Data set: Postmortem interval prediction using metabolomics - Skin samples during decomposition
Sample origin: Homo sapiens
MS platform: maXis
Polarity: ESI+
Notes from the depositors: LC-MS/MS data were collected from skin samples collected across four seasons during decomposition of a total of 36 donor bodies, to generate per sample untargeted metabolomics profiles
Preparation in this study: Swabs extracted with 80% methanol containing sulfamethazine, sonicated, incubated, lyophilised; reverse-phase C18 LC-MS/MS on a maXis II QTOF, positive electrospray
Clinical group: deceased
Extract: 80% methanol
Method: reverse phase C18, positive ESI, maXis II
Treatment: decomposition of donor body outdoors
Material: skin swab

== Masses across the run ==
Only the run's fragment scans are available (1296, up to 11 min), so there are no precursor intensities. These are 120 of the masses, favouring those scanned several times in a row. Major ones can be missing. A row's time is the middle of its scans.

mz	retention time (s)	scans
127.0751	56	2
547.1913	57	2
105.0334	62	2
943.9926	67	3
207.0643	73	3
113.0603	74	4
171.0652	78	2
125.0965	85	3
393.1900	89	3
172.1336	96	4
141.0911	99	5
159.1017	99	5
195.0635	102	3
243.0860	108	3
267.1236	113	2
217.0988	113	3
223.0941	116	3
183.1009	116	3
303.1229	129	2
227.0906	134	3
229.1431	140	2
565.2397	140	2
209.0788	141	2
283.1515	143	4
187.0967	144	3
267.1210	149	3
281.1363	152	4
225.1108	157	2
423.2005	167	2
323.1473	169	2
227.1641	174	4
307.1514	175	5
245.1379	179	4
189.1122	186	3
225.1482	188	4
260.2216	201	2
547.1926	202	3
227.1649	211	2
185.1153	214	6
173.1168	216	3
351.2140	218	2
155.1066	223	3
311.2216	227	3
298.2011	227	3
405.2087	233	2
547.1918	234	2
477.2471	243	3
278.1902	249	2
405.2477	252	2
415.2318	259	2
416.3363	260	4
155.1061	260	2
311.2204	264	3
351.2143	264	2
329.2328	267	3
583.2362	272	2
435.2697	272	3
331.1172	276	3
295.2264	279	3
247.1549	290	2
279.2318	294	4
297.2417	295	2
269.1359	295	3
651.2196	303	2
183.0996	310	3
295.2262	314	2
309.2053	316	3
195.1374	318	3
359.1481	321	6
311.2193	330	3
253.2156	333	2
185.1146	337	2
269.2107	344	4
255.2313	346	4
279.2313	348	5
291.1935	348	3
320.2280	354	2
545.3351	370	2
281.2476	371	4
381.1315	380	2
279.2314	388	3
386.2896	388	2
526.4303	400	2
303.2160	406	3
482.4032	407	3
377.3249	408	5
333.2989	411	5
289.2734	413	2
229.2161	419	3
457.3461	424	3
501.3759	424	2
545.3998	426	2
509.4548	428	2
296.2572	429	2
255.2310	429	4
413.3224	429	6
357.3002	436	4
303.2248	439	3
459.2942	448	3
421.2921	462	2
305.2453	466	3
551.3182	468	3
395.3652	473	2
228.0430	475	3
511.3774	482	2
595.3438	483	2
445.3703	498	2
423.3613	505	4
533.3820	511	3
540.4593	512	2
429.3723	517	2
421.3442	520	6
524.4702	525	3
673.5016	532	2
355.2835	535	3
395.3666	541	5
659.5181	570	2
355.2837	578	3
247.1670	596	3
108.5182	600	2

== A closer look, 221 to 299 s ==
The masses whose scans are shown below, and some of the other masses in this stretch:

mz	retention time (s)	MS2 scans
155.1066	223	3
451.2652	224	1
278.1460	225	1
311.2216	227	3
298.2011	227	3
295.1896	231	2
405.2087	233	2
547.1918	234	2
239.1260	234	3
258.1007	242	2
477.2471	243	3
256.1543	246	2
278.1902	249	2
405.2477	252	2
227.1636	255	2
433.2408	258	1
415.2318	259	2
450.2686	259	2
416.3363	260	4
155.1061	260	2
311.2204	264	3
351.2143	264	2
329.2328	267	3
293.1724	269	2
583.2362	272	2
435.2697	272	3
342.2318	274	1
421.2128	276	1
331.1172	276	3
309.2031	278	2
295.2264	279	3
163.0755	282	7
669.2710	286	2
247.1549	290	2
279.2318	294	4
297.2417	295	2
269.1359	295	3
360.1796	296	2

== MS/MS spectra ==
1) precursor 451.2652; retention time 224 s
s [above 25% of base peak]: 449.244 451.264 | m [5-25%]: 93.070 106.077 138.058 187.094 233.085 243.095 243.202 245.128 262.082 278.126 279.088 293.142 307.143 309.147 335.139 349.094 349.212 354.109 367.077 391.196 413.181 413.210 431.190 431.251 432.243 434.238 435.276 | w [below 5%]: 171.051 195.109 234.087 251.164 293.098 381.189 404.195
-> Precursor loses NH3 to 434.238. Small ions: 93.070 C7H9+.

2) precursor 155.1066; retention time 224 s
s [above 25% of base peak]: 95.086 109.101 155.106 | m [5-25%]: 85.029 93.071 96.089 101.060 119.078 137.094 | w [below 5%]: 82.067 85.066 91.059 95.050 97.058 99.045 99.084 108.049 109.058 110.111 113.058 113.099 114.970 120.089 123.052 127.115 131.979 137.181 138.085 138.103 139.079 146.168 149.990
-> Likely formula C9H14O2 ([M+H]+, ion C9H15O2+). (p = 0.96). Class: Lactones.
Assigned peaks: 155.106: C9H15O2+ (precursor); 109.101: C8H13+ (CH2O2 lost); 101.060: C5H9O2+ (C4H6 lost); 99.045: C5H7O2+ (C4H8 lost); 95.086: C7H11+ (C2H4O2 lost); 95.050: C6H7O+ (C3H8O lost); 93.071: C7H9+ (C2H6O2 lost); 85.029: C4H5O2+ (C5H10 lost)
Candidates for C9H14O2 [M+H]+, with the chance of each: Octahydrocoumarin, trans-(-)-, O=C1CCC2CCCCC2O1 (0.33); 5-pent-1-enyloxolan-2-one, CCCC=CC1CCC(=O)O1 (0.18); 5-(3-methylbut-1-enyl)oxolan-2-one, CC(C)C=CC1CCC(=O)O1 (0.05); 5-(2,2-dimethylcyclopropyl)oxolan-2-one, CC1(C)CC1C1CCC(=O)O1 (0.03); none of these (0.41)

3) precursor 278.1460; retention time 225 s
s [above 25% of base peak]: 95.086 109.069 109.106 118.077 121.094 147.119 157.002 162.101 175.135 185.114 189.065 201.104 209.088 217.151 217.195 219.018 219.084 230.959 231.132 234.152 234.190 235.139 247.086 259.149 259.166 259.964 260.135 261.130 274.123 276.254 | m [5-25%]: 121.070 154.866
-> Precursor loses H2O to 260.135, HNCO to 235.139.

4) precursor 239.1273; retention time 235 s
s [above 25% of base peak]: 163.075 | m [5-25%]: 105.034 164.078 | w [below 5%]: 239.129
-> Likely formula C13H18O4 ([M+H]+, ion C13H19O4+). (p = 1.00). Class: Benzene and substituted derivatives.
Assigned peaks: 239.129: C13H19O4+ (precursor); 163.075: C10H11O2+ (C3H8O2 lost); 105.034: C7H5O+ (C6H14O3 lost)

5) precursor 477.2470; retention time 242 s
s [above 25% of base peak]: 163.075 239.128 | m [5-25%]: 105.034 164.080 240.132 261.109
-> The ion is C26H37O8+. (p = 0.99). Class: Benzene and substituted derivatives.
Assigned peaks: 239.128: C13H19O4+; 163.075: C10H11O2+; 105.034: C7H5O+

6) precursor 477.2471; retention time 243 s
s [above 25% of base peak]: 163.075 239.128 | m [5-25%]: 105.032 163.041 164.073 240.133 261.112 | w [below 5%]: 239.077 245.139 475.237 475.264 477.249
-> The ion is C26H37O8+. (p = 0.99). Class: Benzene and substituted derivatives.
Assigned peaks: 477.249: C26H37O8+ (precursor); 261.112: C15H17O4+; 239.128: C13H19O4+; 163.075: C10H11O2+; 105.032: C7H5O+

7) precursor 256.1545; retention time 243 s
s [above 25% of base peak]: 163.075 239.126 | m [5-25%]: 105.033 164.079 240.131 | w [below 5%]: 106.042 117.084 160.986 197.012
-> Likely formula C13H18O4 ([M+NH4]+, ion C13H22NO4+). (p = 0.98). Class: Benzene and substituted derivatives.
Assigned peaks: 239.126: C13H19O4+ (NH3 lost); 163.075: C10H11O2+; 105.033: C7H5O+

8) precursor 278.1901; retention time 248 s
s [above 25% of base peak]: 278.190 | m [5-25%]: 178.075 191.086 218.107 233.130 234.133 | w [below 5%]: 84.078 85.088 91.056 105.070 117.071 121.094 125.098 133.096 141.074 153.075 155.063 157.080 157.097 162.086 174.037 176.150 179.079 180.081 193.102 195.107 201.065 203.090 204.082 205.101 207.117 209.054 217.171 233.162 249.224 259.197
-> The ion is C20H24N+. (p = 1.00). Class: Dibenzocycloheptenes.
Assigned peaks: 278.190: C20H24N+ (precursor); 233.130: C18H17+ (C2H7N lost); 207.117: C16H15+ (C4H9N lost); 205.101: C16H13+ (C4H11N lost); 193.102: C15H13+ (C5H11N lost); 191.086: C15H11+ (C5H13N lost); 117.071: C9H9+ (C11H15N lost); 105.070: C8H9+ (C12H15N lost); 91.056: C7H7+ (C13H17N lost)

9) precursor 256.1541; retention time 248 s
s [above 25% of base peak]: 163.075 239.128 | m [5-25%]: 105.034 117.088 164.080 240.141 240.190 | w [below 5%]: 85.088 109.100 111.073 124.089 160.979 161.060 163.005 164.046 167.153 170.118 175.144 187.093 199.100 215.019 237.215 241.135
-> Likely formula C13H18O4 ([M+NH4]+, ion C13H22NO4+). (p = 0.95). Class: Benzene and substituted derivatives.
Assigned peaks: 239.128: C13H19O4+ (NH3 lost); 163.075: C10H11O2+; 105.034: C7H5O+

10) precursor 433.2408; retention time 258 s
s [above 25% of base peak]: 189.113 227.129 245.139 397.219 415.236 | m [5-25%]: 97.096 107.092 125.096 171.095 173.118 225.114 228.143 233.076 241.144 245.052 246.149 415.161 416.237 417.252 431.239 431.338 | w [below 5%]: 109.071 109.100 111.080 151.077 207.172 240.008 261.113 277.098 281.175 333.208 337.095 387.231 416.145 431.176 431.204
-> Best ion formula, uncertain: C21H37O9+.
Assigned peaks: 415.236: C21H35O8+ (H2O lost); 397.219: C21H33O7+ (2 H2O lost); 333.208: C20H29O4+; 245.139: C12H21O5+ (C9H16O4 lost); 241.144: C13H21O4+ (C8H16O5 lost); 227.129: C12H19O4+; 225.114: C12H17O4+; 189.113: C9H17O4+; 173.118: C9H17O3+; 125.096: C8H13O+; 109.100: C8H13+

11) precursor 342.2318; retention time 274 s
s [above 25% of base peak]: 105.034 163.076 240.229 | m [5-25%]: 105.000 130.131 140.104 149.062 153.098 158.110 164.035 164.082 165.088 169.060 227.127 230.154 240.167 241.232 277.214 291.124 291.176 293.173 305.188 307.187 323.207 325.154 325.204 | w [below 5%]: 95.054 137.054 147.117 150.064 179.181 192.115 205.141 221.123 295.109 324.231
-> No annotation.

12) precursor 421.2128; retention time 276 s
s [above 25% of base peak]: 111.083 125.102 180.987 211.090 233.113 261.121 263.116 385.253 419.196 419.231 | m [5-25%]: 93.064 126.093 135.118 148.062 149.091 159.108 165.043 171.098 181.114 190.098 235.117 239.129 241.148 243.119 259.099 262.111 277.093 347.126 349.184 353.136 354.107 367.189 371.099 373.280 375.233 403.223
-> Precursor loses C6H12O6 to 241.148. Small ions: 135.118 C10H15+.

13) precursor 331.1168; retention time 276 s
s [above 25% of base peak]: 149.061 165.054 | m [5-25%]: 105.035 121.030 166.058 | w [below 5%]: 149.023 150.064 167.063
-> Likely formula C18H18O6 ([M+H]+, ion C18H19O6+). (p = 0.95). Class: Benzene and substituted derivatives.
Assigned peaks: 165.054: C9H9O3+ (C9H10O3 lost); 149.061: C9H9O2+ (C9H10O4 lost); 121.030: C7H5O2+; 105.035: C7H5O+
Candidates for C18H18O6 [M+H]+, with the chance of each: O=C(OCCOCCOC(=O)c1ccc(O)cc1)c1ccccc1 (in silico) (0.15); O=C(OCCOCCOC(=O)c1ccccc1O)c1ccccc1 (in silico) (0.03); none of these (0.82)

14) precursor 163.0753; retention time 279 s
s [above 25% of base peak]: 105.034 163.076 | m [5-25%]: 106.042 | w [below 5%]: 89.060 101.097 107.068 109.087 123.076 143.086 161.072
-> The ion is C10H11O2+. May be an in-source fragment. (p = 0.99).
Assigned peaks: 105.034: C7H5O+ (C3H6O lost)

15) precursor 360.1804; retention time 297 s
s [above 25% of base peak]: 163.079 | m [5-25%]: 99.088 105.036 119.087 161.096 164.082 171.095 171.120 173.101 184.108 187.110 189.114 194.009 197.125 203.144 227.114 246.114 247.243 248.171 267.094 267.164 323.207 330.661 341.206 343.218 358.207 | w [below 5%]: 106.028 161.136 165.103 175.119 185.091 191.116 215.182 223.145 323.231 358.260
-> Best ion formula, uncertain: C20H26NO5+. This scan alone may not settle the call. Some main peaks are unassigned, so the spectrum may be mixed.

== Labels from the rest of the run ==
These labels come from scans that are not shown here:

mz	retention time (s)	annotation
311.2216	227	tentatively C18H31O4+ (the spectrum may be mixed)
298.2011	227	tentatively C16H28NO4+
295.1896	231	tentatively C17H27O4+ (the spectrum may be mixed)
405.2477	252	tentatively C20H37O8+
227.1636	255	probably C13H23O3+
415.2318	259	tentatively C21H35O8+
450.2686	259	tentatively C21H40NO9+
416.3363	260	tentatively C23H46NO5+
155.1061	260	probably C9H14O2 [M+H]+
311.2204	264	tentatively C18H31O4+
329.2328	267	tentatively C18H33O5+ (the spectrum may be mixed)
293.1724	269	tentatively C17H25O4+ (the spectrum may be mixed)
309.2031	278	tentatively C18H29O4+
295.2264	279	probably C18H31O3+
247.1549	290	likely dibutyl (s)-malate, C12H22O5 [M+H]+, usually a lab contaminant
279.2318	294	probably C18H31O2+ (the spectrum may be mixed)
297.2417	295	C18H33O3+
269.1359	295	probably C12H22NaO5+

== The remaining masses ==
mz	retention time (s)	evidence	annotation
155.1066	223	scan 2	probably C9H14O2 [M+H]+
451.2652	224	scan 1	not assigned
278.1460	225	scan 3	not assigned
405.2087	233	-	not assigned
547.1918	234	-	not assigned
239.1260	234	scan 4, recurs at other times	probably C13H18O4 [M+H]+ (perhaps background, or a peak's tail)
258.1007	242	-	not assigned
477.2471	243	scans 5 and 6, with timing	probably [2M+H]+ of the molecule that gives 256.1543 (C13H18O4)
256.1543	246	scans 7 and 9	probably C13H18O4 [M+NH4]+
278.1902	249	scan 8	C20H24N+
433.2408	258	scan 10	tentatively C21H37O9+
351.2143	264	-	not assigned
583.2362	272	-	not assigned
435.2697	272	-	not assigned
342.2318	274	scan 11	not assigned
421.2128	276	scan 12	not assigned
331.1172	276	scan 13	probably C18H18O6 [M+H]+
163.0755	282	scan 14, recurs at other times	C10H11O2+ (perhaps background, or a peak's tail)
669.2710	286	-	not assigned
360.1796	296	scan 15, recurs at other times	tentatively C20H26NO5+ (the spectrum may be mixed) (perhaps background, or a peak's tail)

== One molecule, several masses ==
- At 246 s, 2 masses probably come from one molecule, C13H18O4: 256.1543 [M+NH4]+ and 477.2471 [2M+H]+.